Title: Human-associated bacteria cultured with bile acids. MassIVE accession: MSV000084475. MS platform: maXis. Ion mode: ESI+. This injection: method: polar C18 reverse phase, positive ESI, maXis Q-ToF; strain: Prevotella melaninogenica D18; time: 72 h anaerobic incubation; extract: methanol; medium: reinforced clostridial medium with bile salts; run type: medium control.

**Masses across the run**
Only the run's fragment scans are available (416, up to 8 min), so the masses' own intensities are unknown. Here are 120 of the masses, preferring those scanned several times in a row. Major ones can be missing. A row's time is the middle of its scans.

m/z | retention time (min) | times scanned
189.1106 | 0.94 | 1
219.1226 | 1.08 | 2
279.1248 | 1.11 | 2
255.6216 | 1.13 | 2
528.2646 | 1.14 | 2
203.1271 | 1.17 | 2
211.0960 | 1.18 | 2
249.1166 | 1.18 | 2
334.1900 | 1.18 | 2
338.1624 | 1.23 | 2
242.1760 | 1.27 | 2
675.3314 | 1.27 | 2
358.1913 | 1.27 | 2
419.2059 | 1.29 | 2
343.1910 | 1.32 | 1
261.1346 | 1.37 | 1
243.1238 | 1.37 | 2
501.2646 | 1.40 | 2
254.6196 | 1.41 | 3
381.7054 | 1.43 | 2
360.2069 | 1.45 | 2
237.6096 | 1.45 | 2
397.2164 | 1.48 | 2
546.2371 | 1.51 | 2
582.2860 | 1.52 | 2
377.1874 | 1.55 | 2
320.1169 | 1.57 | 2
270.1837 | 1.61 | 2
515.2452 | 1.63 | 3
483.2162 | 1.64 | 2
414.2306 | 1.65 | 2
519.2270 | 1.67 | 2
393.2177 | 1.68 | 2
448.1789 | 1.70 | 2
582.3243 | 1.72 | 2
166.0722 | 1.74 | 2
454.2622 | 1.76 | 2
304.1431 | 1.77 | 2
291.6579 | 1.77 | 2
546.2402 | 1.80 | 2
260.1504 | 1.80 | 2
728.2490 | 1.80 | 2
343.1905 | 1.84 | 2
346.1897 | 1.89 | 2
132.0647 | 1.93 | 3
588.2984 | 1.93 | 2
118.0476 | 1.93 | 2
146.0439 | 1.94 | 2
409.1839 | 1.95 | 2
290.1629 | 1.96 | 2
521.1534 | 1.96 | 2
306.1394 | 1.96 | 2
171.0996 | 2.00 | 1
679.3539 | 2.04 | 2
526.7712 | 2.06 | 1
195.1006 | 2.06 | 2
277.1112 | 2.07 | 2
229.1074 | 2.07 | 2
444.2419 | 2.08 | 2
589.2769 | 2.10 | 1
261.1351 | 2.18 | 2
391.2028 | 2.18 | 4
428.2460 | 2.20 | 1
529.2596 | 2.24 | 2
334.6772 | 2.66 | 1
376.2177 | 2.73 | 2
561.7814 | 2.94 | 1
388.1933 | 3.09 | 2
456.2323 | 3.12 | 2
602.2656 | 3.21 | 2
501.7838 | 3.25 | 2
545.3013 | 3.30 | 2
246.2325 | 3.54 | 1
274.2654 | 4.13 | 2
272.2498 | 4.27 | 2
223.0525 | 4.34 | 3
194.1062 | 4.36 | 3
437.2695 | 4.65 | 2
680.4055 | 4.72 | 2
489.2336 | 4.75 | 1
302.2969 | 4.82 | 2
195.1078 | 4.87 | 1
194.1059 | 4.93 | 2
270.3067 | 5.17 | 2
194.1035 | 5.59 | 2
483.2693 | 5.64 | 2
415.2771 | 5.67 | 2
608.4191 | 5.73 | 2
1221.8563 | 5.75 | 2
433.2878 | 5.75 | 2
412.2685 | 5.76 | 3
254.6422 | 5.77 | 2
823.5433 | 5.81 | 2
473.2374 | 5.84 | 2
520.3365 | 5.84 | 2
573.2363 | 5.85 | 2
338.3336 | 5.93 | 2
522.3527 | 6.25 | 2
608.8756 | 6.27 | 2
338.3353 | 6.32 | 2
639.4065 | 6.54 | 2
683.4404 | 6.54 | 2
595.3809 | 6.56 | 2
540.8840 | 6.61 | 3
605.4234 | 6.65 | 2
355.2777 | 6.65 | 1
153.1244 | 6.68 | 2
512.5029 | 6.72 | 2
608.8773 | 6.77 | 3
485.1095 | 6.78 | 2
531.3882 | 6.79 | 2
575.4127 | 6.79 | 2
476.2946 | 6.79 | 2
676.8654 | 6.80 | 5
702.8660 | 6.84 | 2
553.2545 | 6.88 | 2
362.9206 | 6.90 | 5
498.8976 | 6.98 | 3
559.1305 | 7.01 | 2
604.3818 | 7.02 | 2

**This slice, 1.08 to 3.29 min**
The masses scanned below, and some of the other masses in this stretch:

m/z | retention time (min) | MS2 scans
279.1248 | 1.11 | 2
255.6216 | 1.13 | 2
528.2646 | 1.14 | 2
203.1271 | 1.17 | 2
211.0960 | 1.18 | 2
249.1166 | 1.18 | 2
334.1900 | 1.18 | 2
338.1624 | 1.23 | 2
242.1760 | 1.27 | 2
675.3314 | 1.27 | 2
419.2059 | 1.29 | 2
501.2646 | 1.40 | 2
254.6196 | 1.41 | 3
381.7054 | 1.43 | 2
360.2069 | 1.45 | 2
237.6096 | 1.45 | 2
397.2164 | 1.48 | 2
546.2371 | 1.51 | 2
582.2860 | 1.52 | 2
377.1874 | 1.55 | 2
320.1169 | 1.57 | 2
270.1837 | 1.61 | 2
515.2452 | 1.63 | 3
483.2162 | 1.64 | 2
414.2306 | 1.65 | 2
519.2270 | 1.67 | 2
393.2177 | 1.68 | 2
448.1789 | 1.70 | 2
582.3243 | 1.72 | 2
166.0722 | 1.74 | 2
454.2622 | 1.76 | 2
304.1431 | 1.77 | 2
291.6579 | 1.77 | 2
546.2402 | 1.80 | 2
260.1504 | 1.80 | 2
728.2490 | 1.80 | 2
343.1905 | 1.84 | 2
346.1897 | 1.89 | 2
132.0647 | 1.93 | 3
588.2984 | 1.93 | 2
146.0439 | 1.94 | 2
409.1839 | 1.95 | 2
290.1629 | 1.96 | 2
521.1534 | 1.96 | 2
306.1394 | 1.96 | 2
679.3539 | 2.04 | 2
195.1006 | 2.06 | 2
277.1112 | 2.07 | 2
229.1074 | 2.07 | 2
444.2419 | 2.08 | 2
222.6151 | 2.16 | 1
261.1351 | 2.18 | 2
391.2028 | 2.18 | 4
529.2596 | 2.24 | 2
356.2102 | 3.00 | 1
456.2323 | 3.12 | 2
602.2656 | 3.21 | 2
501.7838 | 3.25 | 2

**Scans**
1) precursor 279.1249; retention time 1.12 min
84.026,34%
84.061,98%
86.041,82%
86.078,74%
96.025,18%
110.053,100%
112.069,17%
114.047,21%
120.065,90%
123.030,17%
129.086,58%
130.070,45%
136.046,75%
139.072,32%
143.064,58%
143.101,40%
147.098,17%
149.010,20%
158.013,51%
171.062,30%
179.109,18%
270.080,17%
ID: Low-mass fragments fit 120.065 C4H10NO3+.

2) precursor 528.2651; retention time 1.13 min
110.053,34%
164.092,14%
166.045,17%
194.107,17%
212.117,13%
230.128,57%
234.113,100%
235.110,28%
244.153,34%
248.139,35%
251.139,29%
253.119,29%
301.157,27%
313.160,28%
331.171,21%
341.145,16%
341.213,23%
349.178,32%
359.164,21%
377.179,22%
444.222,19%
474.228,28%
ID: Ion C23H38N5O9+, likely [M+H]+ of C23H37N5O9; structure open. A better scan would help confirm this.
Assigned peaks:
- 349.178: C21H23N3O2+•
- 341.145: C14H21N4O6+
- 331.171: C11H27N2O9+
- 313.160: C11H25N2O8+
- 301.157: C20H19N3+•
- 253.119: C12H17N2O4+
- 251.139: C13H19N2O3+
- 248.139: C13H18N3O2+
- 235.110: C15H13N3+•
- 234.113: C13H16NO3+
- 230.128: C13H16N3O+
- 212.117: C13H14N3+
- 166.045: C3H8N3O5+
- 164.092: C6H14NO4+
Structure candidates for C23H37N5O9 [M+H]+, most likely first:
- 0.11 CC(C)CC(NCC(=O)C(O)C(O)C(O)CO)C(=O)NC(Cc1cnc[nH]1)C(=O)N1CCCC1C(=O)O (in silico)
- 0.89 not listed

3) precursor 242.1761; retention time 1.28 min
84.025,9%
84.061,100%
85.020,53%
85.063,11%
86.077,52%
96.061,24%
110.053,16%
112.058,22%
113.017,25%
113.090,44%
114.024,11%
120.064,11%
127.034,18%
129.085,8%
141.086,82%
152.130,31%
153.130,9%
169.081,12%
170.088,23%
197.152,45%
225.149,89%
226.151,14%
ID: Tentative composition C13H24NO3+. Much of the strong signal is not assigned to this ion.

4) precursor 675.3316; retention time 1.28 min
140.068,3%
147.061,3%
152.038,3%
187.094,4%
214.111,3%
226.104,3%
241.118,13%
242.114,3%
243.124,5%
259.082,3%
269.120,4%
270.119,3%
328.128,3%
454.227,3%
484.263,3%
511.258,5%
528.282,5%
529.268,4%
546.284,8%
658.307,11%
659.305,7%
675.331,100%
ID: Ion C27H47N8O12+, likely [M+H]+ of C27H46N8O12; structure open. A better scan would help confirm this.
Assigned peaks:
- 675.331: precursor
- 658.307: C27H44N7O12+
- 511.258: C18H37N7O10+•
- 269.120: C6H17N6O6+
- 214.111: C13H14N2O+•
Structure candidates for C27H46N8O12 [M+H]+, most likely first:
- 0.12 CC(C)CC(NC(=O)C(CCC(=O)O)NC(=O)C(N)CCCN=C(N)N)C(=O)NC(CCC(=O)O)C(=O)NC(CCC(=O)O)C(=O)O
- 0.03 CCC(C)C(NC(=O)C(CCC(=O)O)NC(=O)C(N)CCCNC(=N)N)C(=O)NC(CCC(=O)O)C(=O)NC(CCC(=O)O)C(=O)O (in silico)
- 0.85 not listed

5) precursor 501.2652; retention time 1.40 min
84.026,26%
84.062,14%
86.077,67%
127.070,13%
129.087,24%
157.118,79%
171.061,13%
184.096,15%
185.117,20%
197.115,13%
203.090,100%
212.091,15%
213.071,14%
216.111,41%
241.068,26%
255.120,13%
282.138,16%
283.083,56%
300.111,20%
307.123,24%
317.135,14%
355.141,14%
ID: Ion C21H37N6O8+, likely [M+H]+ of C21H36N6O8; structure open. A better scan would help confirm this.
Assigned peaks:
- 317.135: C13H21N2O7+
- 307.123: C10H19N4O7+
- 283.083: C13H15O7+
- 255.120: C9H15N6O3+
- 212.091: C10H14NO4+
- 197.115: C7H13N6O+
- 185.117: C10H17O3+
- 184.096: C9H14NO3+
- 171.061: C3H11N2O6+

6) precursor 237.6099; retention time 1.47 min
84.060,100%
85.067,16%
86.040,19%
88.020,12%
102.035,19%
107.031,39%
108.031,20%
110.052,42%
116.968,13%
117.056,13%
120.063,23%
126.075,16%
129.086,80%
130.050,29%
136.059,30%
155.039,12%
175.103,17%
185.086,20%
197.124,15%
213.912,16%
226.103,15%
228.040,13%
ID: No annotation.

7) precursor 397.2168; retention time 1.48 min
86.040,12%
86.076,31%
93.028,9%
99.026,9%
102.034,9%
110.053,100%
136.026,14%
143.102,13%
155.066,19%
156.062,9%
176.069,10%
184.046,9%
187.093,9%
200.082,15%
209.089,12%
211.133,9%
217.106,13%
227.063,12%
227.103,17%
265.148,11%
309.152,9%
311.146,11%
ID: Tentative composition C17H29N6O5+. A better scan would help confirm this. Much of the strong signal is not assigned to this ion.

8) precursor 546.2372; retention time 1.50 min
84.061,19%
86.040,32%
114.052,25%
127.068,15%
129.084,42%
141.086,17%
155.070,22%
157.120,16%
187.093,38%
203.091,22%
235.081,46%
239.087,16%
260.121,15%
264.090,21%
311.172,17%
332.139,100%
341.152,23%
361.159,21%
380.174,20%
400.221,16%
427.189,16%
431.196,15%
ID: Tentative composition C22H36N5O11+. A better scan would help confirm this.
Assigned peaks:
- 431.196: C14H31N4O11+
- 380.174: C20H22N5O3+
- 361.159: C15H25N2O8+
- 332.139: C8H22N5O9+
- 311.172: C14H23N4O4+
- 264.090: C16H12N2O2+•
- 260.121: C5H18N5O7+
- 239.087: C7H15N2O7+
- 203.091: C9H15O5+
- 155.070: C8H11O3+

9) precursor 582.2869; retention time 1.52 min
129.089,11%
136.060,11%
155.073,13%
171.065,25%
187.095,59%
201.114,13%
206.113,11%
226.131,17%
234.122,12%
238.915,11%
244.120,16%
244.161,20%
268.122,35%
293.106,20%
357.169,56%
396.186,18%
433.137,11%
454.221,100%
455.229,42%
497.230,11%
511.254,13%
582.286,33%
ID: Ion C25H40N7O9+, likely [M+H]+ of C25H39N7O9; structure open. A better scan would help confirm this.
Assigned peaks:
- 582.286: precursor
- 433.137: C21H23NO9+•
- 268.122: C16H16N2O2+•
- 226.131: C9H16N5O2+
- 206.113: C7H16N3O4+
- 201.114: C11H13N4+
- 171.065: C8H11O4+
- 155.073: C11H9N+•
- 136.060: C4H10NO4+
Structure candidates for C25H39N7O9 [M+H]+, most likely first:
- 0.10 CC(N)C(=O)NCC(=O)N1CCCC1C(=O)N1CC(O)CC1C(=O)NCC(=O)N1CCCC1C(=O)NC(C)C(=O)O (in silico)
- 0.90 not listed

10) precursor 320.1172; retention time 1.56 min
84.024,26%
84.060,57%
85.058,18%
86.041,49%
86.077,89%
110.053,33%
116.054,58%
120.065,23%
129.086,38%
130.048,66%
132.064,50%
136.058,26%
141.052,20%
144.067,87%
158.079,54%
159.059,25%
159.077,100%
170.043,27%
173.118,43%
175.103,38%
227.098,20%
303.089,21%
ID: Low-mass fragments fit 120.065 C4H10NO3+.

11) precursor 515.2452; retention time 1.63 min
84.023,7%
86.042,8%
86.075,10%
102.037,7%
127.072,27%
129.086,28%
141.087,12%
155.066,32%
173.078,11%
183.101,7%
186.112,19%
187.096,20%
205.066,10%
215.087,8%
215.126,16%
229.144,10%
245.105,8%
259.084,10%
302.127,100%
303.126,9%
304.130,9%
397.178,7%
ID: Ion C21H35N6O9+, likely [M+H]+ of C21H34N6O9; structure open. A better scan would help confirm this.
Assigned peaks:
- 303.126: C6H19N6O8+
- 302.127: C16H18N2O4+•
- 259.084: C12H11N4O3+
- 215.126: C7H15N6O2+
- 187.096: C9H15O4+
- 186.112: C9H16NO3+
- 183.101: C10H15O3+
- 155.066: C3H11N2O5+
Structure candidates for C21H34N6O9 [M+H]+, most likely first:
- 0.11 CC(C)C(NC(=O)C(N)CC(N)=O)C(=O)N1CCCC1C(=O)NCC(=O)NC(CCC(=O)O)C(=O)O (in silico)
- 0.89 not listed

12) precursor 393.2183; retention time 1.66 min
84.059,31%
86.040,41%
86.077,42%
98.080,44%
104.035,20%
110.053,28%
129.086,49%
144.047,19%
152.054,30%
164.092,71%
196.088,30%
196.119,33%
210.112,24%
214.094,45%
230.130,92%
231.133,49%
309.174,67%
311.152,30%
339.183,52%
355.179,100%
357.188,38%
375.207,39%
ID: Neutral losses: H2O to 375.207. Low-mass fragments fit 104.035 C3H6NO3+.

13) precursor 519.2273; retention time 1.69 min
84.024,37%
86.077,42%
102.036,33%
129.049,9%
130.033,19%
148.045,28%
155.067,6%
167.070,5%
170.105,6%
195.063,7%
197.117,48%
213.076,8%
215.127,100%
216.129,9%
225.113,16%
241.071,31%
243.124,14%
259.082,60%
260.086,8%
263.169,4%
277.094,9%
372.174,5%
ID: Tentative composition C21H35N4O11+. A better scan would help confirm this.
Assigned peaks:
- 277.094: C12H13N4O4+
- 215.127: C11H19O4+
- 197.117: C11H17O3+
- 167.070: C9H11O3+
- 155.067: C3H11N2O5+

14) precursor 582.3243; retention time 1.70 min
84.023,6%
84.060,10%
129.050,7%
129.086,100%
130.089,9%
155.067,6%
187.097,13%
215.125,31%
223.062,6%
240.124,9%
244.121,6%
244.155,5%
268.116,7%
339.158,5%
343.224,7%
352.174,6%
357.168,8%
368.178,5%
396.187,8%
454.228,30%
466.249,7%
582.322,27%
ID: Composition C26H44N7O8+; not identified further. A better scan would help confirm this.

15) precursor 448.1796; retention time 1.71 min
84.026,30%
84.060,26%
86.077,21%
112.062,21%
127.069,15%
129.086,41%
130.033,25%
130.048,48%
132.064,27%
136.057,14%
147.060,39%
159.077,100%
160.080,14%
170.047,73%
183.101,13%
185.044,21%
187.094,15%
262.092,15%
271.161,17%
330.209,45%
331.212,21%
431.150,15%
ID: Tentative composition C20H26N5O7+. A better scan would help confirm this.
Assigned peaks:
- 185.044: C8H9O5+
- 183.101: C10H15O3+
- 170.047: C10H6N2O+•
- 159.077: C6H11N2O3+
Structure candidates for C20H25N5O7 [M+H]+, most likely first:
- 0.12 NC(=O)CCC(NC(=O)C(CC(=O)O)NC(=O)C(N)Cc1c[nH]c2ccccc12)C(=O)O
- 0.05 NC(=O)CC(NC(=O)C(CCC(=O)O)NC(=O)C(N)Cc1c[nH]c2ccccc12)C(=O)O
- 0.03 NC(=O)CCC(NC(=O)C(Cc1c[nH]c2ccccc12)NC(=O)C(N)CC(=O)O)C(=O)O
- 0.80 not listed

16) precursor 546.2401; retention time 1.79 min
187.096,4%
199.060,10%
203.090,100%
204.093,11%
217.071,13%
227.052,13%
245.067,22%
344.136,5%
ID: Ion C22H36N5O11+, likely [M+H]+ of C22H35N5O11; structure open. A better scan would help confirm this.
Assigned peaks:
- 245.067: C11H9N4O3+
- 227.052: C5H11N2O8+
- 199.060: C9H11O5+
- 187.096: C9H15O4+
Structure candidates for C22H35N5O11 [M+H]+, most likely first:
- 0.09 CC(C)C(NC(=O)C(CC(=O)O)NC(=O)C(N)CCC(=O)O)C(=O)N1CCCC1C(=O)NC(CO)C(=O)O (in silico)
- 0.06 CC(C)C(NC(=O)C(CCC(=O)O)NC(=O)C(N)CC(=O)O)C(=O)N1CCCC1C(=O)NC(CO)C(=O)O (in silico)
- 0.85 not listed

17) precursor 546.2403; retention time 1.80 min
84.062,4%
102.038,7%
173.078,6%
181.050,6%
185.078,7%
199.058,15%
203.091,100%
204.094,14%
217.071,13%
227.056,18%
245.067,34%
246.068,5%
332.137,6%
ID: Ion C22H36N5O11+, likely [M+H]+ of C22H35N5O11; structure open. A better scan would help confirm this.
Assigned peaks:
- 245.067: C11H9N4O3+
- 217.071: C9H13O6+
- 203.091: C9H15O5+
- 199.058: C7H9N3O4+•
Structure candidates for C22H35N5O11 [M+H]+, most likely first:
- 0.11 CC(C)C(NC(=O)C(CCC(=O)O)NC(=O)C(N)CC(=O)O)C(=O)N1CCCC1C(=O)NC(CO)C(=O)O (in silico)
- 0.03 CC(C)C(NC(=O)C(CC(=O)O)NC(=O)C(N)CCC(=O)O)C(=O)N1CCCC1C(=O)NC(CO)C(=O)O (in silico)
- 0.86 not listed

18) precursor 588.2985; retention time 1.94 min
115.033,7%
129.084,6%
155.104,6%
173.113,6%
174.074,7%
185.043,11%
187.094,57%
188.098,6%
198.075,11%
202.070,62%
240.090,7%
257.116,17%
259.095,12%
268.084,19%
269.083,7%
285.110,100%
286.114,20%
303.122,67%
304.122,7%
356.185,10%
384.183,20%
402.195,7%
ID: Tentative composition C24H42N7O10+. A better scan would help confirm this.
Assigned peaks:
- 402.195: C11H28N7O9+
- 384.183: C11H26N7O8+
- 303.122: C17H19O5+
- 285.110: C13H13N6O2+
- 257.116: C16H17O3+
- 202.070: C8H12NO5+
- 185.043: C6H7N3O4+•

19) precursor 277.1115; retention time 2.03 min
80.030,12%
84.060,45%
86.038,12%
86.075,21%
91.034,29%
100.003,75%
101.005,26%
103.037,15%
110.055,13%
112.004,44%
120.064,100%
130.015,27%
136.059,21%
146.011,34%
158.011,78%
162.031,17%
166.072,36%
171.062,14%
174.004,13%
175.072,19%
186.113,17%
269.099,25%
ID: Not annotated.

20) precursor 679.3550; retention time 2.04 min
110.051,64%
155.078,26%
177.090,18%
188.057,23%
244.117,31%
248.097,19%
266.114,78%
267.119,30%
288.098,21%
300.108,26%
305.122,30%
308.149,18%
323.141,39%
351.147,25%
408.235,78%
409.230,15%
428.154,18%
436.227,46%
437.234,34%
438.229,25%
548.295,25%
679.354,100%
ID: Ion C29H47N10O9+, likely [M+H]+ of C29H46N10O9; structure open. A better scan would help confirm this.
Assigned peaks:
- 679.354: precursor
- 308.149: C16H22NO5+
- 244.117: C11H18NO5+
- 188.057: C8H6N5O+
- 177.090: C11H13O2+
Structure candidates for C29H46N10O9 [M+H]+, most likely first:
- 0.33 CC(C)CC(NC(=O)CNC(=O)C(CCC(N)=O)NC(=O)C(N)Cc1cnc[nH]1)C(=O)N1CCCC1C(=O)NC(CCC(N)=O)C(=O)O
- 0.04 CCC(C)C(NC(=O)CNC(=O)C(CCC(N)=O)NC(=O)C(N)Cc1cnc[nH]1)C(=O)N1CCCC1C(=O)NC(CCC(N)=O)C(=O)O (in silico)
- 0.63 not listed

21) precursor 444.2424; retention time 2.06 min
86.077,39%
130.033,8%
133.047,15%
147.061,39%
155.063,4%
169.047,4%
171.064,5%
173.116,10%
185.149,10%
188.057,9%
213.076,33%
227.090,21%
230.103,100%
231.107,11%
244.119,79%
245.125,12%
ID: Tentative composition C19H34N5O7+. A better scan would help confirm this.
Assigned peaks:
- 188.057: C8H6N5O+

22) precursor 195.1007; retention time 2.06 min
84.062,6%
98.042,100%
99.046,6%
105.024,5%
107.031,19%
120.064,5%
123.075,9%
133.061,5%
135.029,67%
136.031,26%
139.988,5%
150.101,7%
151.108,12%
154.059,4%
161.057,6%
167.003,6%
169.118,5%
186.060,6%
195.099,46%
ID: Tentative composition C11H15O3+. A better scan would help confirm this. Much of the strong signal is not assigned to this ion.

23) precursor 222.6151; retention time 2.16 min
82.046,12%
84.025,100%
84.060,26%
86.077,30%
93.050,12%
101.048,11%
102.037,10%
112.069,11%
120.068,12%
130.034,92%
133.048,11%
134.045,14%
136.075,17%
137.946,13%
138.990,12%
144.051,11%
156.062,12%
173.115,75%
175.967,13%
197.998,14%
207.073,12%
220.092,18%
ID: Unassigned.

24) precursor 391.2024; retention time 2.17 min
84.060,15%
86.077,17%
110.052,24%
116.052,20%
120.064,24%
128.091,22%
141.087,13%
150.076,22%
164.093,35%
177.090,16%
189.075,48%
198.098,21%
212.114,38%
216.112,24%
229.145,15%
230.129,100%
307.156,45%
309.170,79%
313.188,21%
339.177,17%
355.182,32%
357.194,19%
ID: Neutral losses: 2 H2O to 355.182.

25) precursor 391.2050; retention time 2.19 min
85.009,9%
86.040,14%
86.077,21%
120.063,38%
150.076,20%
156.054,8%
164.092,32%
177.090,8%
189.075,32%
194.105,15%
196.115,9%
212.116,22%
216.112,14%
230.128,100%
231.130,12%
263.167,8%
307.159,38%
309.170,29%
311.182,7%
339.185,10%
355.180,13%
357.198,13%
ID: Tentative composition C17H31N2O8+. A better scan would help confirm this.

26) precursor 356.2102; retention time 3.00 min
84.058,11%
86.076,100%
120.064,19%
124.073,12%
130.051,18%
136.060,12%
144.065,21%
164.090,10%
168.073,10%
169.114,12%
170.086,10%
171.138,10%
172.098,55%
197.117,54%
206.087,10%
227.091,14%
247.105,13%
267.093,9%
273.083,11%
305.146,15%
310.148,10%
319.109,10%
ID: Low-mass fragments fit 144.065 C6H10NO3+.

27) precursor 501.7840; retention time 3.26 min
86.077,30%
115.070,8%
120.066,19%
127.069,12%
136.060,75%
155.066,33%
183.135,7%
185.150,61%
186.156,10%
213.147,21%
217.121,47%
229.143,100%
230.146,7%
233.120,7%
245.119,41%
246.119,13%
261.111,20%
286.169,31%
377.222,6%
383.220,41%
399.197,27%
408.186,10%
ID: Low-mass fragments fit 120.066 C4H10NO3+.

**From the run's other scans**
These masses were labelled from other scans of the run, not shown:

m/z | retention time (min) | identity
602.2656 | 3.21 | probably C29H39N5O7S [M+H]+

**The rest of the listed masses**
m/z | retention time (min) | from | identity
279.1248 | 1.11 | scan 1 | unlabelled
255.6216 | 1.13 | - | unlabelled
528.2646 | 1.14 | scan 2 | probably C23H37N5O9 [M+H]+
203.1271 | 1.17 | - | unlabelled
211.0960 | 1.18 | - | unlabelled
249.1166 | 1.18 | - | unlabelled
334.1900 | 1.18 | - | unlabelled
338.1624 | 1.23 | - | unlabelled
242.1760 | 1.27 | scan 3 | tentatively C13H24NO3+ (the spectrum may be mixed)
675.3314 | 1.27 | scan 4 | probably C27H46N8O12 [M+H]+
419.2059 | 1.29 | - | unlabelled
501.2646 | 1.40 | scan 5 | probably C21H36N6O8 [M+H]+
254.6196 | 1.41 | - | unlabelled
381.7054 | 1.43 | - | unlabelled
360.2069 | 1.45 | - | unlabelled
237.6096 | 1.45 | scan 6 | unlabelled
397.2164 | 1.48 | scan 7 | tentatively C17H29N6O5+ (the spectrum may be mixed)
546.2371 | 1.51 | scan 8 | tentatively C22H36N5O11+
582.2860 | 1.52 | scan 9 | probably C25H39N7O9 [M+H]+
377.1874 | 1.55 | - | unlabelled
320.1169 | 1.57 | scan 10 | unlabelled
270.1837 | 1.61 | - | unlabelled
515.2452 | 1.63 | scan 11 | probably C21H34N6O9 [M+H]+
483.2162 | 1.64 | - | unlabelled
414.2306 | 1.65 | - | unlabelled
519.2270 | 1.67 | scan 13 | tentatively C21H35N4O11+
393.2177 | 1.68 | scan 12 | unlabelled
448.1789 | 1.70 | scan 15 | tentatively C20H26N5O7+
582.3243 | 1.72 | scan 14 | probably C26H44N7O8+
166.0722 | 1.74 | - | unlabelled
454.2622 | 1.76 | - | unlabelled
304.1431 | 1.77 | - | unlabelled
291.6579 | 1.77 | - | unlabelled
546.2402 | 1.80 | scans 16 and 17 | probably C22H35N5O11 [M+H]+
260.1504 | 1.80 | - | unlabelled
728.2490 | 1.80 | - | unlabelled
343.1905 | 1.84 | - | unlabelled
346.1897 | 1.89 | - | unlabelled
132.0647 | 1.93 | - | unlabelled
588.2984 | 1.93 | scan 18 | tentatively C24H42N7O10+
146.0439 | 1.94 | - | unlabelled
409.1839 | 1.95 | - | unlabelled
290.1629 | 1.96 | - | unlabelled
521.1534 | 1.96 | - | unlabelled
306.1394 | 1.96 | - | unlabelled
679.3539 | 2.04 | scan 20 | probably C29H46N10O9 [M+H]+
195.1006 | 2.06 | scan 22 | tentatively C11H15O3+ (the spectrum may be mixed)
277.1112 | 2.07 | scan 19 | unlabelled
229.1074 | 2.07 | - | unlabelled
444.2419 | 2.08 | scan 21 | tentatively C19H34N5O7+
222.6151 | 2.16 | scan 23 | unlabelled
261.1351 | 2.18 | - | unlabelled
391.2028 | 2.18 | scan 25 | tentatively C17H31N2O8+
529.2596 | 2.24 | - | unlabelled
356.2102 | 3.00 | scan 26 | unlabelled
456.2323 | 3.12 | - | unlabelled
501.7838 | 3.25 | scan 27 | unlabelled